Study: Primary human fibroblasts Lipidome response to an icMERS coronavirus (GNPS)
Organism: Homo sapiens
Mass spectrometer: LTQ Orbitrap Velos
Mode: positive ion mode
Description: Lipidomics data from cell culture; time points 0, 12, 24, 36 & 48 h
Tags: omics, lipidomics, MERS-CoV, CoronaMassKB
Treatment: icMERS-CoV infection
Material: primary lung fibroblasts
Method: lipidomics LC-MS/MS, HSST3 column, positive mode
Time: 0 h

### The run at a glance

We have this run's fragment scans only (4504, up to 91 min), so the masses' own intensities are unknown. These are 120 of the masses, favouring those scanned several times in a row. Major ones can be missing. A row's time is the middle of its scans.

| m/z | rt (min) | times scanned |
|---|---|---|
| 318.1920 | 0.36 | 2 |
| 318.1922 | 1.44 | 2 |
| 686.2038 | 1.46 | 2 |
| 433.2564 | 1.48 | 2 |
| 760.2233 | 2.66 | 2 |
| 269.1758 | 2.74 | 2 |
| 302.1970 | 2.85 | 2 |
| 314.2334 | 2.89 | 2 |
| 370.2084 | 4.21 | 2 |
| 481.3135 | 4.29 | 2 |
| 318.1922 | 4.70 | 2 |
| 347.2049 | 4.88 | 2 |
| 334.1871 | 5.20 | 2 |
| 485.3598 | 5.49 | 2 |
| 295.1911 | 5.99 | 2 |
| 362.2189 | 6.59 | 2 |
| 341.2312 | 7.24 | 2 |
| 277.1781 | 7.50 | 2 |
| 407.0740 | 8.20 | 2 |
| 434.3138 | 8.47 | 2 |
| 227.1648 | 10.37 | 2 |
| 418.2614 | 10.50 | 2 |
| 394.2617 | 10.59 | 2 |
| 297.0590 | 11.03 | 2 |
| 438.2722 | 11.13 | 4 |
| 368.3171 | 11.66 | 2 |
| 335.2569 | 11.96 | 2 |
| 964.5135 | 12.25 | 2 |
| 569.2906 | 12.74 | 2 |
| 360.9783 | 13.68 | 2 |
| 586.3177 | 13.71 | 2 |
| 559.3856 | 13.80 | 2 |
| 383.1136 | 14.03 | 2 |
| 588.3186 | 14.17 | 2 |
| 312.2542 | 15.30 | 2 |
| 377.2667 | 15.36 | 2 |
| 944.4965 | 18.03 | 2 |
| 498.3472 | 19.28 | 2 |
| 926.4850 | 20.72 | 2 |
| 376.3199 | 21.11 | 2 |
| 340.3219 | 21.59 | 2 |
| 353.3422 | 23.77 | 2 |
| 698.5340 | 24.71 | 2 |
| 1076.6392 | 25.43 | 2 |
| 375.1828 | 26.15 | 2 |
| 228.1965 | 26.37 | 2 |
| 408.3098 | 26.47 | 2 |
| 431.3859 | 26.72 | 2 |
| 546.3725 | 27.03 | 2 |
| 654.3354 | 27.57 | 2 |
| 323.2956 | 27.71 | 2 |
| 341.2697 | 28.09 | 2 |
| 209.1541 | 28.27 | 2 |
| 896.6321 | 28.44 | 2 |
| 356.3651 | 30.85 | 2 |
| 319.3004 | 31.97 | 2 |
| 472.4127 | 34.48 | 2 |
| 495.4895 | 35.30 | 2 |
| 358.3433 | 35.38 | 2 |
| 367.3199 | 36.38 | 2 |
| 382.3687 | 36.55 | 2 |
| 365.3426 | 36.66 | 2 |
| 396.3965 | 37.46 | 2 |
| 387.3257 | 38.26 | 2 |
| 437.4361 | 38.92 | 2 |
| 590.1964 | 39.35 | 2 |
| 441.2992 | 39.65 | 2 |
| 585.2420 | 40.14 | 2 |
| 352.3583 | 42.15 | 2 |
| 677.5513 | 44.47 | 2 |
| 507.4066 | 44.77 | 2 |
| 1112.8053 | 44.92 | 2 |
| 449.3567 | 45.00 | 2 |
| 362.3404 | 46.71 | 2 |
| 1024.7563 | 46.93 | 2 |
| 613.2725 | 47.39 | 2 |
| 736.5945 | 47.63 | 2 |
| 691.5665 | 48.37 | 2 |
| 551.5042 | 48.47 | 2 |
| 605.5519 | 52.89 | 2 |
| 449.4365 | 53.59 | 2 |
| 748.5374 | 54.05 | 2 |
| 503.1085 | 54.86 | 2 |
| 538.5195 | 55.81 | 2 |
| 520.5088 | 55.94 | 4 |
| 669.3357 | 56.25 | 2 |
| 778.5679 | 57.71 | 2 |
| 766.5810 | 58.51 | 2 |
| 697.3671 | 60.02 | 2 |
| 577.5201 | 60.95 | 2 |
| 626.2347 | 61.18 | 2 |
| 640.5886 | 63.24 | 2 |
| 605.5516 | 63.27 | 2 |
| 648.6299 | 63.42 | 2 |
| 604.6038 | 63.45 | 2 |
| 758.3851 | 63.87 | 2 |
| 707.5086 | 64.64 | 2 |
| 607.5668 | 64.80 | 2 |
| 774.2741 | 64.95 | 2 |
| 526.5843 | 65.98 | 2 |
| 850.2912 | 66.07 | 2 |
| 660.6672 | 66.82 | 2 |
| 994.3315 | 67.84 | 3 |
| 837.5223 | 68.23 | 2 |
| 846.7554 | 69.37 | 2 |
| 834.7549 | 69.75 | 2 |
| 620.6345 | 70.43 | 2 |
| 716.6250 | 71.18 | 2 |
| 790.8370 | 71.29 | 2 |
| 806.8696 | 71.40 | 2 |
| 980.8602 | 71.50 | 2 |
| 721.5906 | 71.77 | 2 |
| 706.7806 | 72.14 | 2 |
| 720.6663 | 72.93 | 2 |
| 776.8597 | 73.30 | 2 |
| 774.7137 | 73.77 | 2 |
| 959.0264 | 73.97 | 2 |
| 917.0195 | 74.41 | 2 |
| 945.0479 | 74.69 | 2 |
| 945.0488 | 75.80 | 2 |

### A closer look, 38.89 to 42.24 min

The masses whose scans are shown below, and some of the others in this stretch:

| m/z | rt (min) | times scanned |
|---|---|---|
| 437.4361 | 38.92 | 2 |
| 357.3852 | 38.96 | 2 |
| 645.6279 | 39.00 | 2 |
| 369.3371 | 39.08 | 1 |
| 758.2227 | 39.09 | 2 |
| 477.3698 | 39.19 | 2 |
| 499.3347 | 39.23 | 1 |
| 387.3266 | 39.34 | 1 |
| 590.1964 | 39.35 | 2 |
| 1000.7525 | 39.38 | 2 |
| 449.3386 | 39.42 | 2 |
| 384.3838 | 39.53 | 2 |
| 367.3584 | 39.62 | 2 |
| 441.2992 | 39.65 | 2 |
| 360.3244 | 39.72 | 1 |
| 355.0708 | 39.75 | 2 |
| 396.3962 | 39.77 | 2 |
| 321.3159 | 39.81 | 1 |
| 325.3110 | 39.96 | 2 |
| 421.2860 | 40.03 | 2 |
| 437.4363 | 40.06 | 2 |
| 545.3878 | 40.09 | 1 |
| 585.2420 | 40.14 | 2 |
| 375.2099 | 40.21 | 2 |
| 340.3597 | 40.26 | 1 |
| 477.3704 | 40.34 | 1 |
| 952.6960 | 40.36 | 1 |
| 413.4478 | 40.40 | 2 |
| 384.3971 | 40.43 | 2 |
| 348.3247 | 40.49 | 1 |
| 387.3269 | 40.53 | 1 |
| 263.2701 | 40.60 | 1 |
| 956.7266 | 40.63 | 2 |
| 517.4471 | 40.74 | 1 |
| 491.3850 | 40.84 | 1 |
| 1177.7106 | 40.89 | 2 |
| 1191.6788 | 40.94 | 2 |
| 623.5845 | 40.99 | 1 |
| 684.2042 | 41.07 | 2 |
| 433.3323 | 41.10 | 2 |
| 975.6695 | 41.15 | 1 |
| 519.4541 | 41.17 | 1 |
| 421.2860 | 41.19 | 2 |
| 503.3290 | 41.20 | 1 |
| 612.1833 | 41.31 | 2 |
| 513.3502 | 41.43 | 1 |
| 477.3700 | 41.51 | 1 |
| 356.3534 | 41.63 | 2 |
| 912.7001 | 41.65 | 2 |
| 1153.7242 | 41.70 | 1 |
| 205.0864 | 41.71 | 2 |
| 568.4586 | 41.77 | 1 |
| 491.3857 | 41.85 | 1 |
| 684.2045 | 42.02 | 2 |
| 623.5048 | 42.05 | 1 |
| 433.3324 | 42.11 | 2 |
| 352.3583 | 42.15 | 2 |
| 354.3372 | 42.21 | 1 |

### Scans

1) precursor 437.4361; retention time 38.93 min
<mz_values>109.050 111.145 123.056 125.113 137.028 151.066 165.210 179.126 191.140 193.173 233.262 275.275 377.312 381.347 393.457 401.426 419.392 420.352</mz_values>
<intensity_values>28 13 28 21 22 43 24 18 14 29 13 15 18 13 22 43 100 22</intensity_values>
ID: Composition C29H57O2+; not identified further. A better scan would help confirm this. Some main peaks are unassigned, so the spectrum may be mixed.

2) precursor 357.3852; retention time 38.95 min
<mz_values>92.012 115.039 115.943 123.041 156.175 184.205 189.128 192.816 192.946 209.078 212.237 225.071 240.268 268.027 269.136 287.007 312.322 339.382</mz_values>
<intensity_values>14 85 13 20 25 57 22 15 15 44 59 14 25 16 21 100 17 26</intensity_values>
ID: Small ions: 156.175 C10H22N+, 115.039 C5H7O3+. No confident formula. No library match.

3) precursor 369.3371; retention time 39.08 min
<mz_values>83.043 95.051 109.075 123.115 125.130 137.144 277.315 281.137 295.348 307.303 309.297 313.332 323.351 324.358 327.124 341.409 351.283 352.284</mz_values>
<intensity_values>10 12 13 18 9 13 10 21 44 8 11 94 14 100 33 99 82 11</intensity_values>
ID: Best ion formula, uncertain: C23H45O3+. A better scan would help confirm this. Some main peaks are unassigned, so the spectrum may be mixed.

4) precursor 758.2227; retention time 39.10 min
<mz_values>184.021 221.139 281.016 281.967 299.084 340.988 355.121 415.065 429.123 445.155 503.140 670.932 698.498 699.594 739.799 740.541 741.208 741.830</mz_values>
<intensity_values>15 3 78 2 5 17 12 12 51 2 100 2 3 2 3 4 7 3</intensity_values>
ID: Likely siloxane background ion. A better scan would help confirm this. Confidence 0.93.

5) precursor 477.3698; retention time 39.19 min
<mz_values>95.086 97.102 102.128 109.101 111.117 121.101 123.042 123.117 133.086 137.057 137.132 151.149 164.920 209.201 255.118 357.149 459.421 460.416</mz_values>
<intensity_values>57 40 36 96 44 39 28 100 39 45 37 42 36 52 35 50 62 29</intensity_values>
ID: Small ions: 151.149 C11H19+, 137.132 C10H17+, 123.117 C9H15+, 121.101 C9H13+, 111.117 C8H15+, 109.101 C8H13+, 102.128 C6H16N+, 97.102 C7H13+, 95.086 C7H11+. No confident formula. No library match.

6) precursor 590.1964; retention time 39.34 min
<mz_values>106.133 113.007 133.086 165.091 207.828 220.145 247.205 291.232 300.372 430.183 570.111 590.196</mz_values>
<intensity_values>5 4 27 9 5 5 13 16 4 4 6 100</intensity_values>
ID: Formula candidates: C21H36NO18+ 0.09. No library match.

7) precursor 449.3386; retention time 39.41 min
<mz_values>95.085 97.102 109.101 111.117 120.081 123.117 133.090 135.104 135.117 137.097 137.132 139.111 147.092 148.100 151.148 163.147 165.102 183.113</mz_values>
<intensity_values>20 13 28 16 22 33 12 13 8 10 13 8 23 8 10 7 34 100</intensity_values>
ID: Formula candidates: C26H45N2O4+ 0.65. The first would be C26H44N2O4 as [M+H]+. Assuming C26H45N2O4+: assigned product ions: 183.113 C9H15N2O2+, 165.102 C9H13N2O+, 151.148 C11H19+, 147.092 C9H11N2+, 137.132 C10H17+, 137.097 C9H13O+, 135.117 C10H15+, 123.117 C9H15+, 120.081 C8H10N+, 111.117 C8H15+, 109.101 C8H13+, 97.102 C7H13+, 95.085 C7H11+. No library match.

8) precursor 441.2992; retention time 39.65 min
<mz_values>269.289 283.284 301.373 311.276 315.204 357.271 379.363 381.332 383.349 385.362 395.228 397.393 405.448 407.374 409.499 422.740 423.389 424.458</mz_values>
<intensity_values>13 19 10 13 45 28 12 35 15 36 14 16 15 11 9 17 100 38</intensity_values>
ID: Best ion formula, uncertain: C26H42NaO4+. A better scan would help confirm this.

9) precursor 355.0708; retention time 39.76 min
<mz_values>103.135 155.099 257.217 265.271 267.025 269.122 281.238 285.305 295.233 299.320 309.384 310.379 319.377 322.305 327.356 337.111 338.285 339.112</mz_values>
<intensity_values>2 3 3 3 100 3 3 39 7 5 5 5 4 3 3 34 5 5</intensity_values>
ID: Likely siloxane background ion. A better scan would help confirm this. Confidence 0.93.

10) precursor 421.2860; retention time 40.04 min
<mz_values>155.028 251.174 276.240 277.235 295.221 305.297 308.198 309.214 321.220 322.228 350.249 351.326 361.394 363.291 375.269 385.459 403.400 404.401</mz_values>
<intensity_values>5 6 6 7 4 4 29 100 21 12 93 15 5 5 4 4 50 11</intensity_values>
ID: Composition C27H37N2O2+; not identified further. A better scan would help confirm this.

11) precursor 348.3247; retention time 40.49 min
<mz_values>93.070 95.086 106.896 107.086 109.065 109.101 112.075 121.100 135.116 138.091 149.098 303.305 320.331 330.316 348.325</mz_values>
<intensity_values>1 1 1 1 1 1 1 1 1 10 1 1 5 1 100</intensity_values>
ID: Losses from the precursor: CO to 320.331. Formula candidates: C23H42NO+ 0.88. The first would be C23H41NO as [M+H]+. Assuming C23H42NO+: assigned ions: 330.316 C23H40N+, 320.331 C22H42N+, 303.305 C22H39+, 138.091 C8H12NO+, 135.116 C10H15+, 121.100 C9H13+, 112.075 C6H10NO+, 109.101 C8H13+, 109.065 C7H9O+, 107.086 C8H11+, 95.086 C7H11+, 93.070 C7H9+. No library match.

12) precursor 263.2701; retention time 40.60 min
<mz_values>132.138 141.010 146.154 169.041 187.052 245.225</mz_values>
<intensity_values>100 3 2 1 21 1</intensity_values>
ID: Best ion formula, uncertain: C14H35N2O2+. A better scan would help confirm this. Confidence 0.72.
Annotated peaks: 132.138 C7H18NO+ (C7H17NO lost)

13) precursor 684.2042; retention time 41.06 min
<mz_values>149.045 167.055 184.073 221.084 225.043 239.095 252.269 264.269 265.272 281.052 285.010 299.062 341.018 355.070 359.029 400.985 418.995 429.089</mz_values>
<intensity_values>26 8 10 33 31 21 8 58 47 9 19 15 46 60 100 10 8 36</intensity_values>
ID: Likely siloxane background ion. Confidence 0.95.

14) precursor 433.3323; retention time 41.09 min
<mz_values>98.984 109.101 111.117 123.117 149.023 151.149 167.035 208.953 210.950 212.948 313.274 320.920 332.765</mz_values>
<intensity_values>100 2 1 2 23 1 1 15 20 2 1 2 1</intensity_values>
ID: Best ion formula, uncertain: C27H45O4+. Some main peaks are unassigned, so the spectrum may be mixed.

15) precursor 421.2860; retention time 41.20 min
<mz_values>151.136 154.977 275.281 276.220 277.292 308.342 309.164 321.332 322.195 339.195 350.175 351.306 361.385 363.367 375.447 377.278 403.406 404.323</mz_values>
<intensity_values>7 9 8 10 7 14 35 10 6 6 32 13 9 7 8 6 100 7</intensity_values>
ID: Best ion formula, uncertain: C27H37N2O2+.

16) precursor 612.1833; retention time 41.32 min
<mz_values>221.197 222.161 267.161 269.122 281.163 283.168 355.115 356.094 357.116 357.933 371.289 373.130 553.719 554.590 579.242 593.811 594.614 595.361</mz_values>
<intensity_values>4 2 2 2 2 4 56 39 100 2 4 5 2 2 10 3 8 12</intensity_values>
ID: Formula candidates: C29H30N3O12+ 0.08. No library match.

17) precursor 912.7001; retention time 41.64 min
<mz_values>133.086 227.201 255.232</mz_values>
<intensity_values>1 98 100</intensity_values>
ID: Likely formula C48H94O14 ([M+NH4]+, ion C48H98NO14+). A better scan would help confirm this. Confidence 0.82.
Annotated peaks: 227.201 C14H27O2+ | 255.232 C16H31O2+
Candidates for C48H94O14 [M+NH4]+, with the chance of each: CCCCCCCCCCCCCC(=O)OCCOCCOCCOCCOCCOCCOCCOCCOCCOCCOCCOC(=O)CCCCCCCCCCC (in silico) 19% | not listed 81%

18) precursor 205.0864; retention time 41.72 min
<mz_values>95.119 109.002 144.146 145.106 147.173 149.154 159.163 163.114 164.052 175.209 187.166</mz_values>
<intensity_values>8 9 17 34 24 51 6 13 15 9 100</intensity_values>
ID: Composition C12H13O3+; not identified further. A better scan would help confirm this. Some main peaks are unassigned, so the spectrum may be mixed.

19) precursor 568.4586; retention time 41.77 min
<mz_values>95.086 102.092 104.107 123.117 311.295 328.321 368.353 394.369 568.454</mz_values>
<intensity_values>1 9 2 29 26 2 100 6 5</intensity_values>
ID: Likely formula C33H61NO6 ([M+H]+, ion C33H62NO6+). Confidence 0.97. Class: Fatty Acyls.
Annotated peaks: 102.092 C5H12NO+ | 123.117 C9H15+ | 311.295 C20H39O2+ | 368.353 C23H46NO2+ | 394.369 C25H48NO2+ (C8H14O4 lost) | 568.454 C33H62NO6+ (precursor)
Candidates for C33H61NO6 [M+H]+, with the chance of each: CCCCCCCCCCCCCCCCCC(=O)OCCN1C(C)(C)CC(OC(=O)CCC(=O)O)CC1(C)C (in silico) 22% | not listed 78%

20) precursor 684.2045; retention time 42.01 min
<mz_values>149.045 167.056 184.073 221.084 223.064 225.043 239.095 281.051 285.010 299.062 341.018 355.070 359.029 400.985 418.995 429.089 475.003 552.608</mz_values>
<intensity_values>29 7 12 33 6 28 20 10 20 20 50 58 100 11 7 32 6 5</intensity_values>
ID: Likely siloxane background ion. Confidence 0.95.

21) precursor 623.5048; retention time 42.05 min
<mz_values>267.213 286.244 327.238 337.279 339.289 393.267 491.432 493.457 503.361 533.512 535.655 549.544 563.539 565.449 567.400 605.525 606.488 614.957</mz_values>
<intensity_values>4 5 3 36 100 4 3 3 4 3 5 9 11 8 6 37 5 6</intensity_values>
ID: Best ion formula, uncertain: C41H67O4+.
Annotated peaks: 339.289 C21H39O3+

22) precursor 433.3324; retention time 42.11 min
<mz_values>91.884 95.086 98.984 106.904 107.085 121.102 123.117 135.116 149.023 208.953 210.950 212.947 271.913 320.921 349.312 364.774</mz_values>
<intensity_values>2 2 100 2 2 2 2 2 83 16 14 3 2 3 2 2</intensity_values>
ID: Best ion formula, uncertain: C27H45O4+. Some main peaks are unassigned, so the spectrum may be mixed.

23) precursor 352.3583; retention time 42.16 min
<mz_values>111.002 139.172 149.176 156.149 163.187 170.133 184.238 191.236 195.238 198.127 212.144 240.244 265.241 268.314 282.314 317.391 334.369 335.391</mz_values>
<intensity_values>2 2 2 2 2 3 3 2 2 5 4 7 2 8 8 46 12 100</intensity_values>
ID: Composition C23H46NO+; not identified further. A better scan would help confirm this. Some main peaks are unassigned, so the spectrum may be mixed.

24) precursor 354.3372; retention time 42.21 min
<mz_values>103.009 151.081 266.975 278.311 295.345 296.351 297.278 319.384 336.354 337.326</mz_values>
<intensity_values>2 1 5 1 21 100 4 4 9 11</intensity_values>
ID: Best ion formula, uncertain: C22H44NO2+. Some main peaks are unassigned, so the spectrum may be mixed.

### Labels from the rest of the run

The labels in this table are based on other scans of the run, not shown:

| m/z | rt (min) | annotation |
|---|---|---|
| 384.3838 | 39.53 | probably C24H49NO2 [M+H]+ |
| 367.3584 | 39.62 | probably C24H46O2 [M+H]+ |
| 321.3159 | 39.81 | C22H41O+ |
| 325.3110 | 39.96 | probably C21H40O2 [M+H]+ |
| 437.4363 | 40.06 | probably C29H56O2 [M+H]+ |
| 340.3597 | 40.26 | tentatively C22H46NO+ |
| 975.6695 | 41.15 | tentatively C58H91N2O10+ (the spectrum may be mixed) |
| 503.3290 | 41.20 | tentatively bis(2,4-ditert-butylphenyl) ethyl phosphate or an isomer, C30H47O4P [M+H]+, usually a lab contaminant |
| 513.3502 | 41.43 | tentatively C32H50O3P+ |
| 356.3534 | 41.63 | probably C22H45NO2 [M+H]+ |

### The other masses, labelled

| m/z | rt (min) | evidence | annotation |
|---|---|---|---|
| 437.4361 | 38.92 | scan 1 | probably C29H57O2+ (the spectrum may be mixed) |
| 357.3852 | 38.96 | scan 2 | unknown |
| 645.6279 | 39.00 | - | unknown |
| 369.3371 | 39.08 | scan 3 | tentatively C23H45O3+ (the spectrum may be mixed) |
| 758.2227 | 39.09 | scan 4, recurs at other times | probably a siloxane background ion (perhaps background, or a peak's tail) |
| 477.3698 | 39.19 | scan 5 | unknown |
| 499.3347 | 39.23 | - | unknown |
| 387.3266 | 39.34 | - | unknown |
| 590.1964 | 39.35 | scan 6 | unknown |
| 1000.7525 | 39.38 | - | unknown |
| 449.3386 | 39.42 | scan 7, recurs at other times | unknown (perhaps background, or a peak's tail) |
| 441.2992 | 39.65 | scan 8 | tentatively C26H42NaO4+ |
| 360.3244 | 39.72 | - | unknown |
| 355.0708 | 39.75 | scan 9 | probably a siloxane background ion |
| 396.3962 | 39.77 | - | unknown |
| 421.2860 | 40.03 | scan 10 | probably C27H37N2O2+ |
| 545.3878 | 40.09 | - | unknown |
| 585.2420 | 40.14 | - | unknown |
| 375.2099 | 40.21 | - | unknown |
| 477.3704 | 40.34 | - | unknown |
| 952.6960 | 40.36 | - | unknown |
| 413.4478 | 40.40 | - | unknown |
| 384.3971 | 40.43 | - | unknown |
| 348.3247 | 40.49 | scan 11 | unknown |
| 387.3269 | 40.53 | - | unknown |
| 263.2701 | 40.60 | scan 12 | tentatively C14H35N2O2+ |
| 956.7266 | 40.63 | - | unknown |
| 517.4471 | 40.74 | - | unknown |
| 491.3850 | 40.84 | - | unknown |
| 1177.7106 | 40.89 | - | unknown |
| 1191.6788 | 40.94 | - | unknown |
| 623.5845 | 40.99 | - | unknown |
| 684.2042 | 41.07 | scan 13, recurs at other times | probably a siloxane background ion (perhaps background, or a peak's tail) |
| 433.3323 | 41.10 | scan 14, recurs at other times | tentatively C27H45O4+ (the spectrum may be mixed) (perhaps background, or a peak's tail) |
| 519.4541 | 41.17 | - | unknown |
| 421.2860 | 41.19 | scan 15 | tentatively C27H37N2O2+ |
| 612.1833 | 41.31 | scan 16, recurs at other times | unknown (perhaps background, or a peak's tail) |
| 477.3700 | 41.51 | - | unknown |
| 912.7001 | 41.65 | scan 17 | probably C48H94O14 [M+NH4]+ |
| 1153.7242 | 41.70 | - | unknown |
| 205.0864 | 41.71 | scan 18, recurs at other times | probably C12H13O3+ (the spectrum may be mixed) (perhaps background, or a peak's tail) |
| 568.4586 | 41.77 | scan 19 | probably C33H61NO6 [M+H]+ |
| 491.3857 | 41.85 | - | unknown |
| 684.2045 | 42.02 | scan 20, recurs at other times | probably a siloxane background ion (perhaps background, or a peak's tail) |
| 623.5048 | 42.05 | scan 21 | tentatively C41H67O4+ |
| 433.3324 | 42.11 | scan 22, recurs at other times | tentatively C27H45O4+ (the spectrum may be mixed) (perhaps background, or a peak's tail) |
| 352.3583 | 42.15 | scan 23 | probably C23H46NO+ (the spectrum may be mixed) |
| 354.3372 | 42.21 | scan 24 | tentatively C22H44NO2+ (the spectrum may be mixed) |